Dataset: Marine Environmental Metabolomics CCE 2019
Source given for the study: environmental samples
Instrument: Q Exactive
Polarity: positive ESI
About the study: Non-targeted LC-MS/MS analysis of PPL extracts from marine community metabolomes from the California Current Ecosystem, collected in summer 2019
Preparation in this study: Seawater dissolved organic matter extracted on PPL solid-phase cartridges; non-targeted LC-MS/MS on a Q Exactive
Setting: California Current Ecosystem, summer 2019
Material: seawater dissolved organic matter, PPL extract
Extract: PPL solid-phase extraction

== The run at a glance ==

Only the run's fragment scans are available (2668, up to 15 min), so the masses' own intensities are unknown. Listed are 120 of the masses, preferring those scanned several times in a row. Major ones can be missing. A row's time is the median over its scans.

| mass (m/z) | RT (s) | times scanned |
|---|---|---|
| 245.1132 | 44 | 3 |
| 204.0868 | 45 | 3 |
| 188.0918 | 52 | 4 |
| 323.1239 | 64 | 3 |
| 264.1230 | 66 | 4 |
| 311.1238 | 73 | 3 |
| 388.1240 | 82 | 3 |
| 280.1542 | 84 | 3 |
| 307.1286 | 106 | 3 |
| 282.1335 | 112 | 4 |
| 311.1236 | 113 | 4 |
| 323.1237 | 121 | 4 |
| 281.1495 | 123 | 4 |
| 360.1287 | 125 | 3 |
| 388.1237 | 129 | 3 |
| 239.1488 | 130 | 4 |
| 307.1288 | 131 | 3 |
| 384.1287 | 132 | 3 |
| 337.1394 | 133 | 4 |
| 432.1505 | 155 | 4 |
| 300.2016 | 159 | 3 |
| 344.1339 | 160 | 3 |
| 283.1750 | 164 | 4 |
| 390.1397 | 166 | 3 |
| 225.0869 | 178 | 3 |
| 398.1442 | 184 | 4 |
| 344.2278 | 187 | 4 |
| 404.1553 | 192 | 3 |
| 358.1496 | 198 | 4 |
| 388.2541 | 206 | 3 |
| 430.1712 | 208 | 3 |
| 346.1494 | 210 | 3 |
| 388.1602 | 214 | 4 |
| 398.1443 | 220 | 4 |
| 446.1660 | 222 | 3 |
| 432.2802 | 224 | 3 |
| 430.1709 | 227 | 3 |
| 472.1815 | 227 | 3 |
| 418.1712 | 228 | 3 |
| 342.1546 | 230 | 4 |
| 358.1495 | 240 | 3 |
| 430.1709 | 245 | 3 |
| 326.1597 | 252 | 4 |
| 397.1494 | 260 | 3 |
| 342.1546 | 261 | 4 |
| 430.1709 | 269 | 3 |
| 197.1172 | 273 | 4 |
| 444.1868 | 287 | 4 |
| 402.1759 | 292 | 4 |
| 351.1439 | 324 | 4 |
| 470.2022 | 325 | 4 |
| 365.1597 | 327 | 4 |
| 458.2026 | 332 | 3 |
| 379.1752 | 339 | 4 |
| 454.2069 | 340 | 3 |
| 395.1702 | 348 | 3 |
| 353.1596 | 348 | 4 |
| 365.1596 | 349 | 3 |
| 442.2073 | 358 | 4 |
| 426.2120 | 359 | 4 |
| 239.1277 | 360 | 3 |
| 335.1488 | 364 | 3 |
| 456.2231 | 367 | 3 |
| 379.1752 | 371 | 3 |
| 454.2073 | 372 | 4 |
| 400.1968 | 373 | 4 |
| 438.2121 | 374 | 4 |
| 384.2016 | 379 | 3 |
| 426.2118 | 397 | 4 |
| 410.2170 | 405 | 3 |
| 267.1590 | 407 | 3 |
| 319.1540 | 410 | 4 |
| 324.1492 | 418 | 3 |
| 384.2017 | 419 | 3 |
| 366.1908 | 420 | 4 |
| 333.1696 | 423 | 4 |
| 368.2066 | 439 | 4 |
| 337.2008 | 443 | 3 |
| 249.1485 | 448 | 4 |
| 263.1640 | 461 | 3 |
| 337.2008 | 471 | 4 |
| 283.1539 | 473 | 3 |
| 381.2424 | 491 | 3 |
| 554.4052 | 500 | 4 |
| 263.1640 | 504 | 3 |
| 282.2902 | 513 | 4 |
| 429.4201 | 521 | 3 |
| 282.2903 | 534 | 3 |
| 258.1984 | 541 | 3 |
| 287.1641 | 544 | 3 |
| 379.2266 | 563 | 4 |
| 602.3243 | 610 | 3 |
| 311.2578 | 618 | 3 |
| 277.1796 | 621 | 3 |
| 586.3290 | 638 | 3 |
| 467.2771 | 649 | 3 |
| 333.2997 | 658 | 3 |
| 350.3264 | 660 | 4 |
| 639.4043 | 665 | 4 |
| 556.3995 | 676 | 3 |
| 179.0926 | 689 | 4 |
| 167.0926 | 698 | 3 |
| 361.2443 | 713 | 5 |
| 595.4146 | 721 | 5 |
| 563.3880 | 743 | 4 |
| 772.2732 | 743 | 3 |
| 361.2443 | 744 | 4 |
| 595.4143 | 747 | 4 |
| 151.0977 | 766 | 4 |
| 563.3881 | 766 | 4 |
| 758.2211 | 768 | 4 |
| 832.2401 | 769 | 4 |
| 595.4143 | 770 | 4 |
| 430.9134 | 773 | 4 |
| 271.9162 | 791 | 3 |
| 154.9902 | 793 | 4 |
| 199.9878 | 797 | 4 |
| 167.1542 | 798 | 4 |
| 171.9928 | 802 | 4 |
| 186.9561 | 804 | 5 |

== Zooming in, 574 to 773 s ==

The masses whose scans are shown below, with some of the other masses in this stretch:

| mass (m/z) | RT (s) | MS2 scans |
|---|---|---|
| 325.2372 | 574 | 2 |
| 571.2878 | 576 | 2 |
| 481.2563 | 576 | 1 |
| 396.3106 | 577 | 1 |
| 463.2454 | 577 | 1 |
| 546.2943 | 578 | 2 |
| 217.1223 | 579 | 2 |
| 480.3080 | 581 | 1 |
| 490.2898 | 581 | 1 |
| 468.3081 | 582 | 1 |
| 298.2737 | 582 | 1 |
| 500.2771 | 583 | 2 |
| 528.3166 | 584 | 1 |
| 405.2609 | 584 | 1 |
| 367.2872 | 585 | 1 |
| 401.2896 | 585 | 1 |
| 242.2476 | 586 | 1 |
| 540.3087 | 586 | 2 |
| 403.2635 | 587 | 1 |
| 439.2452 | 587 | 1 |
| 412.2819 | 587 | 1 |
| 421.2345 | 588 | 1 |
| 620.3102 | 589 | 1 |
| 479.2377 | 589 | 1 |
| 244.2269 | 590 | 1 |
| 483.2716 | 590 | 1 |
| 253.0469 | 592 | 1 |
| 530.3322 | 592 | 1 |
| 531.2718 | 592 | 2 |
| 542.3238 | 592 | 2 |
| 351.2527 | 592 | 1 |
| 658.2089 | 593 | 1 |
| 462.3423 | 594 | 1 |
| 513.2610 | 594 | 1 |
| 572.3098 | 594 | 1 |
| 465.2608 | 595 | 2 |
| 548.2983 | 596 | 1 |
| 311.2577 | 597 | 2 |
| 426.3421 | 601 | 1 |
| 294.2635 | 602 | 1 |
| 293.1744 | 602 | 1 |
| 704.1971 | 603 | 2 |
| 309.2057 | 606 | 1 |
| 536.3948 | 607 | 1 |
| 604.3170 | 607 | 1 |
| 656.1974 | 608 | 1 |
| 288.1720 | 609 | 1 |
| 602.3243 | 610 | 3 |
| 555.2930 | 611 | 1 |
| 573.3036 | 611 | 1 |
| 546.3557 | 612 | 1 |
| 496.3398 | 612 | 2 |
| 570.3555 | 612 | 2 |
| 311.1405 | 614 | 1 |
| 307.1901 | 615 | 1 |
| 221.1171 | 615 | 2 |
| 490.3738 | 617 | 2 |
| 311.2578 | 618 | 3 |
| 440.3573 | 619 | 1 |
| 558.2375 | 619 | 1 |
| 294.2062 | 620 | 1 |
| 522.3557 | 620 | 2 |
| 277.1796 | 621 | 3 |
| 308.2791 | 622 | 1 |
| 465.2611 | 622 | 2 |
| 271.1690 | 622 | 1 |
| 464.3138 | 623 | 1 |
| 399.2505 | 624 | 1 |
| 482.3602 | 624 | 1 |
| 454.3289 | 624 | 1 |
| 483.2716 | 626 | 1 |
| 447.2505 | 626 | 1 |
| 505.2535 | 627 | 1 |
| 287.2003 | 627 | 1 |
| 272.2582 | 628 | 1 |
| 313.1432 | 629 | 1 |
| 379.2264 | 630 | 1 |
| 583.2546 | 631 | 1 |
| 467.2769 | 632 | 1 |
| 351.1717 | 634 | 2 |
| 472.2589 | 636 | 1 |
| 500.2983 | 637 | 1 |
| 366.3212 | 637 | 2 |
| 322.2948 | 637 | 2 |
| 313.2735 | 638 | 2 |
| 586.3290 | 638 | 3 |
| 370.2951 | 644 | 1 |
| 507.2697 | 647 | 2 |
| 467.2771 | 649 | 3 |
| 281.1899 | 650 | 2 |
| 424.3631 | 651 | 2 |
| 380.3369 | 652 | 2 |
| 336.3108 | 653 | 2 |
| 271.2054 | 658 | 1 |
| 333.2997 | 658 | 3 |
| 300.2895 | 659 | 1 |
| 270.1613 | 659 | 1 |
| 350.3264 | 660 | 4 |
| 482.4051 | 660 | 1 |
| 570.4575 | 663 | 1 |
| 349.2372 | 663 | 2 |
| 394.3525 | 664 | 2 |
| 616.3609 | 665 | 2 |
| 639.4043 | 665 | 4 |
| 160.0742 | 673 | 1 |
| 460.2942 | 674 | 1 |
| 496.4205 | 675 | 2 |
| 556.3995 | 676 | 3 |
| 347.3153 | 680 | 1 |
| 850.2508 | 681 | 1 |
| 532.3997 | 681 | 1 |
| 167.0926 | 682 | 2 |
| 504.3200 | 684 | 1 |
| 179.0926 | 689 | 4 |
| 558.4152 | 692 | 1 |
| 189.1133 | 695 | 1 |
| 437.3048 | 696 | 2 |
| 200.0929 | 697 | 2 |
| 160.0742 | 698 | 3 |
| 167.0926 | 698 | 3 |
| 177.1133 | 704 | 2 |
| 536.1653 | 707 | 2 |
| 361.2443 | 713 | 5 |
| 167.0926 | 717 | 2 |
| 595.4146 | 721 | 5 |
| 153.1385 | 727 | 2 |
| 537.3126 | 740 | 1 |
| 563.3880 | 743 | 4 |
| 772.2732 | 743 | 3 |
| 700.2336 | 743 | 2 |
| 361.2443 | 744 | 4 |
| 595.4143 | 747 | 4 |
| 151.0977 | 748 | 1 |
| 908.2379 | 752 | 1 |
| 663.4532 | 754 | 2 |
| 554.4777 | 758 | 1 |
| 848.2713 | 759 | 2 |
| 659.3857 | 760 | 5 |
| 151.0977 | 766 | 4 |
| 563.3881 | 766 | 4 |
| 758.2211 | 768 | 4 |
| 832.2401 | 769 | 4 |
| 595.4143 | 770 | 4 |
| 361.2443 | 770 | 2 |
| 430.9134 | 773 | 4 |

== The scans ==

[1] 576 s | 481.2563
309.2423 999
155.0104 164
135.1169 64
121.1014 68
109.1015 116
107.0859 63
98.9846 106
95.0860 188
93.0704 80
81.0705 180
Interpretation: [M+H]+ of LPG 16:2, C22H41O9P.
Annotated peaks: 81.0705 = C6H9+; 93.0704 = C7H9+; 95.0860 = C7H11+; 98.9846 = H4O4P+; 107.0859 = C8H11+; 109.1015 = C8H13+; 135.1169 = C10H15+; 155.0104 = C3H8O5P+; 309.2423 = C19H33O3+

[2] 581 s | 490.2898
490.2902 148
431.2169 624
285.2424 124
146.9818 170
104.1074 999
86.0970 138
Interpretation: LPC 14:0, C22H46NO7P, [M+Na]+ (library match). (lysophosphatidylcholine).
Annotated peaks: 86.0970 = C5H12N+; 104.1074 = C5H14NO+; 146.9818 = C2H5NaO4P+; 285.2424 = C17H33O3+; 431.2169 = C19H37NaO7P+; 490.2902 = C22H46NNaO7P+ (precursor)

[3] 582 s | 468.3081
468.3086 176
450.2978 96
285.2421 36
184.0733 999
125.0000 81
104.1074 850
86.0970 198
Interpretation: Elutes with scan 2, and together they fit one molecule, C22H46NO7P, as [M+Na]+ there and [M+H]+ here. Fragments are those of a lysophosphatidylcholine. Mass fits LPC 14:0, C22H46NO7P, as [M+H]+.
Annotated peaks: 86.0970 = C5H12N+; 104.1074 = C5H14NO+; 125.0000 = C2H6O4P+; 184.0733 = C5H15NO4P+; 450.2978 = C22H45NO6P+; 468.3086 = C22H47NO7P+ (precursor)

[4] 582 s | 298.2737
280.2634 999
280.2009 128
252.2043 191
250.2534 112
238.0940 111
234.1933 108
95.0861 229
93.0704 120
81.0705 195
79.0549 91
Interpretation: Likely formula C18H35NO2 ([M+H]+, ion C18H36NO2+).
Annotated peaks: 79.0549 = C6H7+; 81.0705 = C6H9+; 93.0704 = C7H9+; 95.0861 = C7H11+; 250.2534 = C17H32N+; 280.2634 = C18H34NO+

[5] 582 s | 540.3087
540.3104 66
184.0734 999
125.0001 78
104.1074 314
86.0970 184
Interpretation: Tentative composition C26H48NNaO7P+.
Annotated peaks: 86.0970 = C5H12N+; 104.1074 = C5H14NO+; 540.3104 = C26H48NNaO7P+ (precursor)

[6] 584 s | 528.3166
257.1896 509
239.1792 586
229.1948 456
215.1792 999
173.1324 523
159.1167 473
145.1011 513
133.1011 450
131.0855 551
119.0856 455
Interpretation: Tentative composition C27H46NO9+.
Annotated peaks: 119.0856 = C9H11+; 131.0855 = C10H11+; 159.1167 = C12H15+; 173.1324 = C13H17+; 215.1792 = C16H23+; 229.1948 = C17H25+; 239.1792 = C18H23+

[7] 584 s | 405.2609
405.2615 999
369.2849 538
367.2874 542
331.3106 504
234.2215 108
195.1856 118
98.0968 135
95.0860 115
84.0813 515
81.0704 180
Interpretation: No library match. Formula: undetermined. Precursor loses HCl to 369.2849. By mass alone: 98.0968 C6H12N+, 95.0860 C7H11+, 84.0813 C5H10N+, 81.0704 C6H9+. Often a marker: 84.0813 (lysine or pipecolate immonium); isomers are possible.

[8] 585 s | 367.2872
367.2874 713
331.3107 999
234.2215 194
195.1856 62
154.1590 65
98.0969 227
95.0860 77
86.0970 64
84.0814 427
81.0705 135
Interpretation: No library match. Formula: undetermined. Precursor loses HCl to 331.3107. By mass alone: 154.1590 C10H20N+, 98.0969 C6H12N+, 95.0860 C7H11+, 86.0970 C5H12N+, 84.0814 C5H10N+, 81.0705 C6H9+. Often a marker: 84.0814 (lysine or pipecolate immonium); isomers are possible.

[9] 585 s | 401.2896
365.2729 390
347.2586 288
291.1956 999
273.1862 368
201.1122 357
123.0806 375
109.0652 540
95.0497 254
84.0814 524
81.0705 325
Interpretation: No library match. Formula: undetermined. Precursor loses 3 H2O to 347.2586. By mass alone: 123.0806 C8H11O+, 109.0652 C7H9O+, 95.0497 C6H7O+, 84.0814 C5H10N+, 81.0705 C6H9+. Often a marker: 84.0814 (lysine or pipecolate immonium); isomers are possible.

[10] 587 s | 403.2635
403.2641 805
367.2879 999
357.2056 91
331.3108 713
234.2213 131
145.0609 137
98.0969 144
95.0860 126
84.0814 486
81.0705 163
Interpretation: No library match. Formula: undetermined. Precursor loses HCl to 367.2879. By mass alone: 145.0609 C5H9N2O3+, 98.0969 C6H12N+, 95.0860 C7H11+, 84.0814 C5H10N+, 81.0705 C6H9+. Often a marker: 84.0814 (lysine or pipecolate immonium); isomers are possible.

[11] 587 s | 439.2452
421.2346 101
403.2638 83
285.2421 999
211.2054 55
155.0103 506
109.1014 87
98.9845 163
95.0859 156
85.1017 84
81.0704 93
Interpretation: The ion is C20H40O8P+.

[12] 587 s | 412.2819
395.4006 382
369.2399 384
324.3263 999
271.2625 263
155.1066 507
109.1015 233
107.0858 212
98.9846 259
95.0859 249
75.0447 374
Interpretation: The ion is C19H43NO6P+. Likely class: Glycerophospholipids. This scan alone may not settle the call.
Annotated peaks: 75.0447 = C3H7O2+; 95.0859 = C7H11+; 98.9846 = H4O4P+; 107.0858 = C8H11+; 109.1015 = C8H13+; 155.1066 = C9H15O2+; 369.2399 = C17H38O6P+

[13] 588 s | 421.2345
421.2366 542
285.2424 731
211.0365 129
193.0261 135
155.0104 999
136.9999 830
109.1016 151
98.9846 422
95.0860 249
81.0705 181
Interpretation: A weak lead: LPG 14:0, C20H41O9P, [M+H-2H2O]+.
Annotated peaks: 81.0705 = C6H9+; 95.0860 = C7H11+; 98.9846 = H4O4P+; 109.1016 = C8H13+; 136.9999 = C3H6O4P+; 155.0104 = C3H8O5P+; 193.0261 = C6H10O5P+; 211.0365 = C6H12O6P+; 285.2424 = C17H33O3+; 421.2366 = C20H38O7P+ (precursor)

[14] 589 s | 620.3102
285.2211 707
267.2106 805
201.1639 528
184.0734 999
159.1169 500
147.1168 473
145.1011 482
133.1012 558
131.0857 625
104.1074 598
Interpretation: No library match. Formula: undetermined. By mass alone: 159.1169 C12H15+, 147.1168 C11H15+, 131.0857 C10H11+, 104.1074 C5H14NO+. Often a marker: 104.1074 (choline); isomers are possible.

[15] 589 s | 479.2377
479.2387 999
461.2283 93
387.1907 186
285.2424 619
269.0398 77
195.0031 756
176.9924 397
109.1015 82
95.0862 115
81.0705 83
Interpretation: Likely formula C20H41O9P ([M+Na]+, ion C20H41NaO9P+). Likely class: Glycerophospholipids.
Annotated peaks: 81.0705 = C6H9+; 95.0862 = C7H11+; 109.1015 = C8H13+; 176.9924 = C3H7NaO5P+; 195.0031 = C3H9NaO6P+; 269.0398 = C6H15NaO8P+; 285.2424 = C17H33O3+; 387.1907 = C17H33NaO6P+; 461.2283 = C20H39NaO8P+; 479.2387 = C20H41NaO9P+ (precursor)

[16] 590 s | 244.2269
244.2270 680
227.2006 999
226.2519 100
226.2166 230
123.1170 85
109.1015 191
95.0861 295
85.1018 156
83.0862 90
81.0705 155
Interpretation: Likely N-lauroylethanolamine, CCCCCCCCCCCC(=O)NCCO or a close isomer (C14H29NO2, [M+H]+). Likely class: Organonitrogen compounds.
Annotated peaks: 81.0705 = C6H9+; 83.0862 = C6H11+; 85.1018 = C6H13+; 95.0861 = C7H11+; 109.1015 = C8H13+; 123.1170 = C9H15+; 226.2166 = C14H28NO+; 227.2006 = C14H27O2+; 244.2270 = C14H30NO2+ (precursor)

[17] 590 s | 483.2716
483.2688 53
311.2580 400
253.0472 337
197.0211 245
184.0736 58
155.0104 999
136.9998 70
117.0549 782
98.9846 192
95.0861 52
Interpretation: [M+H]+ of LPG 16:1, C22H43O9P.
Annotated peaks: 95.0861 = C7H11+; 98.9846 = H4O4P+; 117.0549 = C5H9O3+; 136.9998 = C3H6O4P+; 155.0104 = C3H8O5P+; 197.0211 = C5H10O6P+; 253.0472 = C8H14O7P+; 311.2580 = C19H35O3+; 483.2688 = C22H44O9P+ (precursor)

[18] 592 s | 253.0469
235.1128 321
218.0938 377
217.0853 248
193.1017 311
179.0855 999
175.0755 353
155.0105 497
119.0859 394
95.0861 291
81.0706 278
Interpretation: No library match. Formula: undetermined. By mass alone: 95.0861 C7H11+, 81.0706 C6H9+.

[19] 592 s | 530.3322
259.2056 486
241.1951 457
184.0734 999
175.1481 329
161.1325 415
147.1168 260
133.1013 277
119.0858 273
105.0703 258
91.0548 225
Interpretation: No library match. Formula: undetermined. By mass alone: 161.1325 C12H17+, 147.1168 C11H15+, 119.0858 C9H11+, 105.0703 C8H9+, 91.0548 C7H7+. Often a marker: 91.0548 (benzyl or tropylium); isomers are possible.

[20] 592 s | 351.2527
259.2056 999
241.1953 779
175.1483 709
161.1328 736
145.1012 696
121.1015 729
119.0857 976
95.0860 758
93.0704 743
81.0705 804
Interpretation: A weak lead: MG 18:4, C21H34O4, [M+H]+.
Annotated peaks: 81.0705 = C6H9+; 93.0704 = C7H9+; 95.0860 = C7H11+; 119.0857 = C9H11+; 161.1328 = C12H17+; 175.1483 = C13H19+; 241.1953 = C18H25+; 259.2056 = C18H27O+

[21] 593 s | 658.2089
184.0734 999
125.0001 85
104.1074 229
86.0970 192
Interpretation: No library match. Formula: undetermined. By mass alone: 104.1074 C5H14NO+, 86.0970 C5H12N+. Often a marker: 104.1074 (choline); isomers are possible.

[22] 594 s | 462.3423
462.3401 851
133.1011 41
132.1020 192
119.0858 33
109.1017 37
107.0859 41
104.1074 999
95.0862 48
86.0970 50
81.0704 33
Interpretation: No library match. Tentative formulas, best first: C24H48NO7+ 0.83. Under C24H48NO7+: assigned product ions: 107.0859 C8H11+, 95.0862 C7H11+.

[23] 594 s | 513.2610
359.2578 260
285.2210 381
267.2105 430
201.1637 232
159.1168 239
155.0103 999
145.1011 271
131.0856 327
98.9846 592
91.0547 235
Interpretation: Tentative composition C26H42O8P+.
Annotated peaks: 91.0547 = C7H7+; 98.9846 = H4O4P+; 131.0856 = C10H11+; 155.0103 = C3H8O5P+; 159.1168 = C12H15+; 201.1637 = C15H21+

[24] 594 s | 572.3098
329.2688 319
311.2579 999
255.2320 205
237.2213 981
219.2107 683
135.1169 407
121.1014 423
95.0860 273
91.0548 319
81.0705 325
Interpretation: The ion is C25H50NO11S+. Likely class: Glycerolipids.
Annotated peaks: 81.0705 = C6H9+; 91.0548 = C7H7+; 95.0860 = C7H11+; 135.1169 = C10H15+; 219.2107 = C16H27+; 237.2213 = C16H29O+; 255.2320 = C16H31O2+; 329.2688 = C19H37O4+

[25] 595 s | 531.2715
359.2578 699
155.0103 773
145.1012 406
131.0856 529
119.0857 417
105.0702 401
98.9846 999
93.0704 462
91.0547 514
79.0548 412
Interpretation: A weak lead: LPG 20:5, C26H43O9P, [M+H]+.
Annotated peaks: 79.0548 = C6H7+; 91.0547 = C7H7+; 93.0704 = C7H9+; 98.9846 = H4O4P+; 105.0702 = C8H9+; 119.0857 = C9H11+; 131.0856 = C10H11+; 155.0103 = C3H8O5P+

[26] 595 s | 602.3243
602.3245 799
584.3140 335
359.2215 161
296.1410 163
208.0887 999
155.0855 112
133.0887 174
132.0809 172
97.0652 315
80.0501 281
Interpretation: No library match. Tentative formulas, best first: C35H44N3O6+ 0.08. By mass alone: 155.0855 C12H11+, 132.0809 C9H10N+, 97.0652 C6H9O+, 80.0501 C5H6N+.

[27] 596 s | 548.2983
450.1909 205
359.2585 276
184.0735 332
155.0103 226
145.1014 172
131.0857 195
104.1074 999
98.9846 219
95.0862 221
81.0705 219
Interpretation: Elutes with scan 25, and together they fit one molecule, C26H43O9P, as [M+H]+ there and [M+NH4]+ here. Going by this scan only: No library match. Tentative formulas, best first: C26H47NO9P+ 0.70; C28H47KNO7+ 0.09. Top candidate: [M+H]+ of C26H46NO9P. Under C26H47NO9P+: fragments: 450.1909 C19H33NO9P+, 359.2585 C23H35O3+, 184.0735 C5H15NO4P+, 155.0103 C3H8O5P+, 131.0857 C10H11+, 104.1074 C5H14NO+, 98.9846 H4O4P+, 95.0862 C7H11+, 81.0705 C6H9+.

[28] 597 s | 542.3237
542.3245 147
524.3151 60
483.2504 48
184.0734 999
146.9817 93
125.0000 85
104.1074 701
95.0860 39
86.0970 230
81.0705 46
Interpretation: Likely formula C28H48NO7P ([M+H]+, ion C28H49NO7P+). Likely class: Glycerophospholipids.
Annotated peaks: 81.0705 = C6H9+; 86.0970 = C5H12N+; 104.1074 = C5H14NO+; 125.0000 = C2H6O4P+; 184.0734 = C5H15NO4P+; 524.3151 = C28H47NO6P+; 542.3245 = C28H49NO7P+ (precursor)

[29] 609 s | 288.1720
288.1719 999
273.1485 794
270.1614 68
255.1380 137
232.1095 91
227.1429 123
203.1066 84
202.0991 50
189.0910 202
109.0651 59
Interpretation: Reads as calcium adduct ion (CaC12H28N2O3+).

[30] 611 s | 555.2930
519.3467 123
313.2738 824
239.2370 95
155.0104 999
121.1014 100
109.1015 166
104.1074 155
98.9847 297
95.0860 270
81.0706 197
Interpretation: Likely the lipid LPI 16:0 (C25H49O12P, [M+H-H2O]+). This scan alone may not settle the call.
Annotated peaks: 81.0706 = C6H9+; 95.0860 = C7H11+; 98.9847 = H4O4P+; 109.1015 = C8H13+; 155.0104 = C3H8O5P+; 239.2370 = C16H31O+; 313.2738 = C19H37O3+

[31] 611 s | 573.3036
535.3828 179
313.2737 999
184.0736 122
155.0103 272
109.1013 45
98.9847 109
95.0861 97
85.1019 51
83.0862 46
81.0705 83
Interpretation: Appears at about the same time as scan 30, and together they fit one molecule, C25H49O12P, as [M+H-H2O]+ there and [M+H]+ here. Likely the lipid LPI 16:0 (C25H49O12P, [M+H]+).
Annotated peaks: 81.0705 = C6H9+; 83.0862 = C6H11+; 85.1019 = C6H13+; 95.0861 = C7H11+; 98.9847 = H4O4P+; 109.1013 = C8H13+; 155.0103 = C3H8O5P+; 313.2737 = C19H37O3+

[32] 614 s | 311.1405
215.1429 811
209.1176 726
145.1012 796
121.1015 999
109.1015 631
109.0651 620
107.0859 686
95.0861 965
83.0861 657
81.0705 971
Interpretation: Tentative composition C18H24KO2+. This ion alone may not settle the call.
Annotated peaks: 81.0705 = C6H9+; 83.0861 = C6H11+; 95.0861 = C7H11+; 107.0859 = C8H11+; 109.0651 = C7H9O+; 109.1015 = C8H13+; 215.1429 = C15H19O+

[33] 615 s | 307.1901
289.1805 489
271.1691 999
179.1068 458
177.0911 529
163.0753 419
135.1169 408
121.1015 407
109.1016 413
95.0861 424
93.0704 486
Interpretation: The ion is C18H27O4+. This scan alone may not settle the call.
Annotated peaks: 93.0704 = C7H9+; 95.0861 = C7H11+; 109.1016 = C8H13+; 135.1169 = C10H15+; 163.0753 = C10H11O2+; 177.0911 = C11H13O2+; 179.1068 = C11H15O2+; 271.1691 = C18H23O2+; 289.1805 = C18H25O3+

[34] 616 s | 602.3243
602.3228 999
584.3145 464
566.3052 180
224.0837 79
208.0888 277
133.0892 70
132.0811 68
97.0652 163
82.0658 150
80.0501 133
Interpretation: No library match. Tentative formulas, best first: C33H49NO7P+ 0.83. Under C33H49NO7P+: fragments: 584.3145 C33H47NO6P+, 566.3052 C33H45NO5P+, 132.0811 C9H10N+, 97.0652 C6H9O+, 82.0658 C5H8N+, 80.0501 C5H6N+. Precursor loses H2O to 584.3145, 2 H2O to 566.3052.

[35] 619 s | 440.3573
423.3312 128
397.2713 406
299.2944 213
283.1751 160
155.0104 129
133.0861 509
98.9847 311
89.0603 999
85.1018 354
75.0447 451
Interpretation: Tentative composition C22H50NO7+.
Annotated peaks: 75.0447 = C3H7O2+; 85.1018 = C6H13+; 89.0603 = C4H9O2+; 283.1751 = C12H27O7+; 299.2944 = C19H39O2+
Structure candidates for C22H46O7 [M+NH4]+, most likely first: 0.43 CCCCCCCCCCOCCOCCOCCOCCOCCOCCO; 0.57 something else

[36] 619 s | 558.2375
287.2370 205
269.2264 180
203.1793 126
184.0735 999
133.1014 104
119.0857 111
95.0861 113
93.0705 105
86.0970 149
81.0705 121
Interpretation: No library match. Formula: undetermined. By mass alone: 119.0857 C9H11+, 95.0861 C7H11+, 93.0705 C7H9+, 86.0970 C5H12N+, 81.0705 C6H9+.

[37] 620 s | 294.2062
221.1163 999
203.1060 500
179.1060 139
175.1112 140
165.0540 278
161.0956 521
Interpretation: The ion is C17H28NO3+. This scan alone may not settle the call.

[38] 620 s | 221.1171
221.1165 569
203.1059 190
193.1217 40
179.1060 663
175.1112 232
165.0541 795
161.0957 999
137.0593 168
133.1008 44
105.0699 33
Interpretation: The ion is C13H17O3+. This scan alone may not settle the call.

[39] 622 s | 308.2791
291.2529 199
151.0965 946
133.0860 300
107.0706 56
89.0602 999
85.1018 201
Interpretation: Tentatively 2-[2-(2-decoxyethoxy)ethoxy]ethanol, CCCCCCCCCCOCCOCCOCCO or a related isomer (C16H34O4, [M+NH4]+). Likely class: Organooxygen compounds.
Annotated peaks: 85.1018 = C6H13+; 107.0706 = C4H11O3+; 151.0965 = C6H15O4+; 291.2529 = C16H35O4+

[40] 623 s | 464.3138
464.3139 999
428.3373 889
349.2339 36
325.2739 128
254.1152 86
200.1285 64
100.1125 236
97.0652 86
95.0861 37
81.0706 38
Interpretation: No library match. Formula: undetermined. By mass alone: 100.1125 C6H14N+, 97.0652 C6H9O+.

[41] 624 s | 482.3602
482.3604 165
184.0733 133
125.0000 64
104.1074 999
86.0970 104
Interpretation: Likely the lipid LPC O-16:0 (C24H52NO6P, [M+H]+).
Annotated peaks: 86.0970 = C5H12N+; 104.1074 = C5H14NO+; 125.0000 = C2H6O4P+; 184.0733 = C5H15NO4P+; 482.3604 = C24H53NO6P+ (precursor)

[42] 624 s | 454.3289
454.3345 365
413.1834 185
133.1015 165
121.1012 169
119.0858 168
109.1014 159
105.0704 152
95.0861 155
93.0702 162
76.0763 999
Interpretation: Tentative composition C22H49NO6P+. The call may need more than this one scan.
Annotated peaks: 76.0763 = C3H10NO+; 93.0702 = C7H9+; 95.0861 = C7H11+; 105.0704 = C8H9+; 109.1014 = C8H13+; 119.0858 = C9H11+; 454.3345 = C22H49NO6P+ (precursor)

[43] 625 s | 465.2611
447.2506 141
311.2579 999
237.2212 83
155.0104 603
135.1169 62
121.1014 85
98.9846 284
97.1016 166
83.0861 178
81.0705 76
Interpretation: Tentative composition C22H42O8P+.
Annotated peaks: 81.0705 = C6H9+; 83.0861 = C6H11+; 97.1016 = C7H13+; 98.9846 = H4O4P+; 135.1169 = C10H15+; 155.0104 = C3H8O5P+; 237.2212 = C16H29O+; 447.2506 = C22H40O7P+

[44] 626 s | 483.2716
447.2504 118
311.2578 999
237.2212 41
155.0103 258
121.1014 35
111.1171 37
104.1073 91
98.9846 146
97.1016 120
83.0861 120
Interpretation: The ion is C22H44O9P+.

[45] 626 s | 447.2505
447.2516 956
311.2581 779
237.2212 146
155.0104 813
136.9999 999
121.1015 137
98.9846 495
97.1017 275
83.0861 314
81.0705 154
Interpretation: Tentative composition C22H40O7P+. Likely class: Glycerophospholipids.
Annotated peaks: 81.0705 = C6H9+; 83.0861 = C6H11+; 97.1017 = C7H13+; 98.9846 = H4O4P+; 136.9999 = C3H6O4P+; 155.0104 = C3H8O5P+; 237.2212 = C16H29O+; 311.2581 = C19H35O3+; 447.2516 = C22H40O7P+ (precursor)

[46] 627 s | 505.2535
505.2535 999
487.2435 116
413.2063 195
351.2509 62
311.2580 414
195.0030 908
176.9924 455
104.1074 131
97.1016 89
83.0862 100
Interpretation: [M+Na]+ of LPG 16:1, C22H43O9P.
Annotated peaks: 83.0862 = C6H11+; 97.1016 = C7H13+; 176.9924 = C3H7NaO5P+; 195.0030 = C3H9NaO6P+; 311.2580 = C19H35O3+; 351.2509 = C19H36NaO4+; 413.2063 = C19H35NaO6P+; 487.2435 = C22H41NaO8P+; 505.2535 = C22H43NaO9P+ (precursor)

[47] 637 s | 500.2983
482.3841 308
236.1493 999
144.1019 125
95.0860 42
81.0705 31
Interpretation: Tentative composition C22H47NO9P+. This ion alone may not settle the call.
Annotated peaks: 95.0860 = C7H11+; 236.1493 = C10H22NO5+

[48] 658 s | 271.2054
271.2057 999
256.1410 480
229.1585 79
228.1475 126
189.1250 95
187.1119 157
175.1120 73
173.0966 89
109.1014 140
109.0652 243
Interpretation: Tentative composition C19H27O+.
Annotated peaks: 109.0652 = C7H9O+; 109.1014 = C8H13+; 173.0966 = C12H13O+; 175.1120 = C12H15O+; 187.1119 = C13H15O+; 229.1585 = C16H21O+; 271.2057 = C19H27O+ (precursor)

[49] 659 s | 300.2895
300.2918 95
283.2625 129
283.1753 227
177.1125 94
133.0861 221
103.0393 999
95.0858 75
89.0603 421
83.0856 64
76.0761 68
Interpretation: The ion is C18H38NO2+. This scan alone may not settle the call. Some main peaks are unassigned, so the spectrum may be mixed.

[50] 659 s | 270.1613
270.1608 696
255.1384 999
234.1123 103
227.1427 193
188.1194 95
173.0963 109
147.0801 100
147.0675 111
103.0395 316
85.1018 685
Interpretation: Tentative composition C16H20N3O+.

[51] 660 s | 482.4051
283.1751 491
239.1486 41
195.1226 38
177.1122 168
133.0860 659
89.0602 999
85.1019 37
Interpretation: Likely formula C25H52O7 ([M+NH4]+, ion C25H56NO7+). Likely class: Organooxygen compounds.
Annotated peaks: 283.1751 = C12H27O7+
Structure candidates for C25H52O7 [M+NH4]+, most likely first: 0.27 CCCCCCCCCCCCCOCCOCCOCCOCCOCCOCCO; 0.08 CCCCCCCCCCCC(C)OCCOCCOCCOCCOCCOCCO (in silico); 0.65 something else

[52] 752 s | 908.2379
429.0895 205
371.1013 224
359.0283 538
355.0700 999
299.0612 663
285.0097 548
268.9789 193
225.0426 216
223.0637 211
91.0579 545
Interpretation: Likely siloxane background ion.

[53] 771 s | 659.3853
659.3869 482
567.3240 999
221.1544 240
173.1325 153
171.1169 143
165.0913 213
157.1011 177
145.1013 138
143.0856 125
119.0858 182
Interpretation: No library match. Tentative formulas, best first: C41H56O5P+ 0.19. By mass alone: 173.1325 C13H17+, 171.1169 C13H15+, 157.1011 C12H13+, 143.0856 C11H11+, 119.0858 C9H11+.

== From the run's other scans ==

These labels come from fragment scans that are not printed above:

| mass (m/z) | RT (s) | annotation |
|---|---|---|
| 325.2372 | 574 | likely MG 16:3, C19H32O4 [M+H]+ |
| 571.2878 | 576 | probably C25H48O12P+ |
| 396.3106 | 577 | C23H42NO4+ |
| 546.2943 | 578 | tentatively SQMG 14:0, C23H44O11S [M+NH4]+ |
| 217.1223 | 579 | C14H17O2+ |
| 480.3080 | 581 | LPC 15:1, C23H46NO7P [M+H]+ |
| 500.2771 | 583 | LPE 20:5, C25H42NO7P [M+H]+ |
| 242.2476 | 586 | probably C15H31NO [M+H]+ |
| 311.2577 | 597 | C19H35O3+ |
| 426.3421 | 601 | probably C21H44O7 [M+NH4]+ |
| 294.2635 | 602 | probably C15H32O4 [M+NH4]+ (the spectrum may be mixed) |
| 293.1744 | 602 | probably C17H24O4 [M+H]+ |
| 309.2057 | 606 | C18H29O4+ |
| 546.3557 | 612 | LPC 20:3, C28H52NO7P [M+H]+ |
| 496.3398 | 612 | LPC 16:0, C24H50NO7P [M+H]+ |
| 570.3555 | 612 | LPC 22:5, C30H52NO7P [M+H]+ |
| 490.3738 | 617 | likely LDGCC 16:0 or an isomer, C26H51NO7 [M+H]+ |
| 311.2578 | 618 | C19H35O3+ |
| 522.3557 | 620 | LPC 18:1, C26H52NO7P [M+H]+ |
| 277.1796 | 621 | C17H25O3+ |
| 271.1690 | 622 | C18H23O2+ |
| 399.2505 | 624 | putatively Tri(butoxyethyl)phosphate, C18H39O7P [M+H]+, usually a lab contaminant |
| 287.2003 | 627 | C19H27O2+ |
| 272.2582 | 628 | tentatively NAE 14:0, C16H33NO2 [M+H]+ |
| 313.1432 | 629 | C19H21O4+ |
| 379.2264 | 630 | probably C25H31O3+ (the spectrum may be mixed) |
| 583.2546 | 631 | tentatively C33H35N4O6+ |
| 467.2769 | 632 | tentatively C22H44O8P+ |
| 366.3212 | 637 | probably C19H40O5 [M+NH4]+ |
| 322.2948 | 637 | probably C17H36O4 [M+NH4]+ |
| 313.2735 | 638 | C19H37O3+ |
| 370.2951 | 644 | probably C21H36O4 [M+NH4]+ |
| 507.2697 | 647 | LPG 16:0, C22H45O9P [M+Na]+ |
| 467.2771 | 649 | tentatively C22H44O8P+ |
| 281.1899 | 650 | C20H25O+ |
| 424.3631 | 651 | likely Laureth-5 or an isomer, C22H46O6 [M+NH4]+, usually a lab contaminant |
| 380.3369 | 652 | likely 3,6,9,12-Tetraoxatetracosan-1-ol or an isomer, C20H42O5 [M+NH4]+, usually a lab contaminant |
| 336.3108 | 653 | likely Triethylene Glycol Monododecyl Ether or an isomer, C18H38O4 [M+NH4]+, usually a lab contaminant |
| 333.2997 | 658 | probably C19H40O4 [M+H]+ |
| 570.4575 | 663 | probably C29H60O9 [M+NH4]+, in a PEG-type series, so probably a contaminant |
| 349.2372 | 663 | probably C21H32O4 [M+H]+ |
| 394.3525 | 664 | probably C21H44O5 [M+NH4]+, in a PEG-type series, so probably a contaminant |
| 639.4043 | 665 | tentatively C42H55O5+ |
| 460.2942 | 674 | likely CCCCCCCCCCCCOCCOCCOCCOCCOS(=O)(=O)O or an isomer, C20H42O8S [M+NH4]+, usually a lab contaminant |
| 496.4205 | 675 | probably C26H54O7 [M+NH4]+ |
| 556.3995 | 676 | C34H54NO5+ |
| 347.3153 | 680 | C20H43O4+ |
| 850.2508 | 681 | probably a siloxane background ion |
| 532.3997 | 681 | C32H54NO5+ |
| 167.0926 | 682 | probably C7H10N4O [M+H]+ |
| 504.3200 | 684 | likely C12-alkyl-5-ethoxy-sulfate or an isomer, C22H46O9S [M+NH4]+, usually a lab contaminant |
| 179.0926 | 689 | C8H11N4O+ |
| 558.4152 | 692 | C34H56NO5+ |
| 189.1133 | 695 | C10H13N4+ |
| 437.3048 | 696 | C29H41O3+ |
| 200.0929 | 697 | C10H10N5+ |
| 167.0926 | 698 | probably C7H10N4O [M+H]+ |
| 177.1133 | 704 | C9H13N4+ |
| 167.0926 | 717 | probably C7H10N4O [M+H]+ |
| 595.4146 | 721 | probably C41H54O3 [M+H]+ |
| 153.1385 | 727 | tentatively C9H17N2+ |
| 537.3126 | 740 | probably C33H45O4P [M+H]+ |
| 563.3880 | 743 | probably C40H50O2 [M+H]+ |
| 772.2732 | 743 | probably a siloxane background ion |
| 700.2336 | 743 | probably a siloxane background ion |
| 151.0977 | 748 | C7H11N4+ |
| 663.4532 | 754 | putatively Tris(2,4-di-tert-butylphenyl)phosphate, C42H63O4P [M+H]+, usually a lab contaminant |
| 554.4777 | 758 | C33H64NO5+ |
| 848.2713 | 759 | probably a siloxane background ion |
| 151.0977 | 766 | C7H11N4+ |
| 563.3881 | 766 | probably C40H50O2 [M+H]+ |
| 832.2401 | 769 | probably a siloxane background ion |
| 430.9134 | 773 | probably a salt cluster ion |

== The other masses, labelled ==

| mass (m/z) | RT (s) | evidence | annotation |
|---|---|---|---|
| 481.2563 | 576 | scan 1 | LPG 16:2, C22H41O9P [M+H]+ |
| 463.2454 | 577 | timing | probably [M+H-H2O]+ of the molecule that gives 481.2563 (LPG 16:2) |
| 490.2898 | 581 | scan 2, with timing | probably [M+Na]+ of the molecule that gives 468.3081 (LPC 14:0) |
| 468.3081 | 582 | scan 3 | LPC 14:0, C22H46NO7P [M+H]+ |
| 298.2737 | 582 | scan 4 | probably C18H35NO2 [M+H]+ |
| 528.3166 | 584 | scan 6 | tentatively C27H46NO9+ |
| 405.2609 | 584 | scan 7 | no label |
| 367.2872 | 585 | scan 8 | no label |
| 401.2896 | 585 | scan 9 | no label |
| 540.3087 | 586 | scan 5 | tentatively C26H48NNaO7P+ |
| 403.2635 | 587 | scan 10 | no label |
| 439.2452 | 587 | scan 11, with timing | probably [M+H-H2O]+ of the molecule that gives 421.2345 (tentatively LPG 14:0) |
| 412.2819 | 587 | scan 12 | probably C19H43NO6P+ |
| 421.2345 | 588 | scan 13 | tentatively LPG 14:0, C20H41O9P [M+H-2H2O]+ |
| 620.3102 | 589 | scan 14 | no label |
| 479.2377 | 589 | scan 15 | probably C20H41O9P [M+Na]+ |
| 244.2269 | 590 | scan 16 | likely N-lauroylethanolamine or an isomer, C14H29NO2 [M+H]+ |
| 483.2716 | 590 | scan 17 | LPG 16:1, C22H43O9P [M+H]+ |
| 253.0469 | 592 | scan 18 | no label |
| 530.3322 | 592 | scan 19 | no label |
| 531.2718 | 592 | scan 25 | tentatively LPG 20:5, C26H43O9P [M+H]+ |
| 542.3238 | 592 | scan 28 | probably C28H48NO7P [M+H]+ |
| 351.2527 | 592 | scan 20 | tentatively MG 18:4, C21H34O4 [M+H]+ |
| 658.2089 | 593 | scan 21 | no label |
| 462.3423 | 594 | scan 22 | no label |
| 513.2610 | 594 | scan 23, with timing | probably [M+H-H2O]+ of the molecule that gives 531.2718 (tentatively LPG 20:5) |
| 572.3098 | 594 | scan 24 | C25H50NO11S+ |
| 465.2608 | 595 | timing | probably [M+H-H2O]+ of the molecule that gives 483.2716 (LPG 16:1) |
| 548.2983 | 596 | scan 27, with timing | probably [M+NH4]+ of the molecule that gives 531.2718 (tentatively LPG 20:5) |
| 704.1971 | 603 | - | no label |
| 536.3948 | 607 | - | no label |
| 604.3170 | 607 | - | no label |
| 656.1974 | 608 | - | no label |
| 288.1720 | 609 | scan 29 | probably a calcium adduct ion |
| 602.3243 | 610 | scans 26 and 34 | no label |
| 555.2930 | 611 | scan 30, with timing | probably [M+H-H2O]+ of the molecule that gives 573.3036 (likely LPI 16:0) |
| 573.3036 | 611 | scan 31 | likely LPI 16:0, C25H49O12P [M+H]+ |
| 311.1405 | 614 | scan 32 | tentatively C18H24KO2+ |
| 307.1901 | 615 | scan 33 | probably C18H27O4+ |
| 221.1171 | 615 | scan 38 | probably C13H17O3+ |
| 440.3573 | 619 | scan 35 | tentatively C22H50NO7+ |
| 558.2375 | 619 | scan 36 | no label |
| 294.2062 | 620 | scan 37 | probably C17H28NO3+ |
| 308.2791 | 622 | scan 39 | tentatively 2-[2-(2-decoxyethoxy)ethoxy]ethanol or an isomer, C16H34O4 [M+NH4]+, usually a lab contaminant |
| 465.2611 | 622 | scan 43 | tentatively C22H42O8P+ |
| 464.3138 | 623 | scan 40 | no label |
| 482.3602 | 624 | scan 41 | likely LPC O-16:0, C24H52NO6P [M+H]+ |
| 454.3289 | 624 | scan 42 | tentatively C22H49NO6P+ |
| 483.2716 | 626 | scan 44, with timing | probably [M+H]+ of the molecule that gives 505.2535 (LPG 16:1) |
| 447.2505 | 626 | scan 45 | tentatively C22H40O7P+ |
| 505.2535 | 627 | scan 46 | LPG 16:1, C22H43O9P [M+Na]+ |
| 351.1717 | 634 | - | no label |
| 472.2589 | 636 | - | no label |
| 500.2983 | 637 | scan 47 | tentatively C22H47NO9P+ |
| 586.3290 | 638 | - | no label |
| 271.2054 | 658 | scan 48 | tentatively C19H27O+ |
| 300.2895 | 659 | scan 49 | probably C18H38NO2+ (the spectrum may be mixed) |
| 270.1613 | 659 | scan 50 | tentatively C16H20N3O+ |
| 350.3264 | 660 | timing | probably [M+NH4]+ of the molecule that gives 333.2997 (C19H40O4) |
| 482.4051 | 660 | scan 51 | probably C25H52O7 [M+NH4]+, in a PEG-type series, so probably a contaminant |
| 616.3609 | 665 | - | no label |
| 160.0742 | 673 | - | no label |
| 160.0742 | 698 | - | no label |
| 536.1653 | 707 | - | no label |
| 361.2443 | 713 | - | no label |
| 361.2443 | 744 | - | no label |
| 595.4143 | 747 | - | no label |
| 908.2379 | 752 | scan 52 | probably a siloxane background ion |
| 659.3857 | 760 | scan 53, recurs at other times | no label (perhaps background, or a peak's tail) |
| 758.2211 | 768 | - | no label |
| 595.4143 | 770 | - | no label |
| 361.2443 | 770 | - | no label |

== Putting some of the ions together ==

- At 576 s, 2 masses probably come from one molecule, LPG 16:2 (C22H41O9P): 481.2563 [M+H]+ and 463.2454 [M+H-H2O]+.
- At 582 s, 2 masses probably come from one molecule, LPC 14:0 (C22H46NO7P): 468.3081 [M+H]+ and 490.2898 [M+Na]+.
- At 588 s, 2 masses probably come from one molecule, tentatively LPG 14:0 (C20H41O9P): 421.2345 [M+H-2H2O]+ and 439.2452 [M+H-H2O]+.
- At 590 s, 2 masses probably come from one molecule, LPG 16:1 (C22H43O9P): 483.2716 [M+H]+ and 465.2608 [M+H-H2O]+.
- At 592 s, 3 masses probably come from one molecule, tentatively LPG 20:5 (C26H43O9P): 531.2718 [M+H]+, 548.2983 [M+NH4]+ and 513.2610 [M+H-H2O]+.
- At 611 s, 2 masses probably come from one molecule, likely LPI 16:0 (C25H49O12P): 573.3036 [M+H]+ and 555.2930 [M+H-H2O]+.
- At 627 s, 2 masses probably come from one molecule, LPG 16:1 (C22H43O9P): 505.2535 [M+Na]+ and 483.2716 [M+H]+.
- At 658 s, 2 masses probably come from one molecule, C19H40O4: 333.2997 [M+H]+ and 350.3264 [M+NH4]+.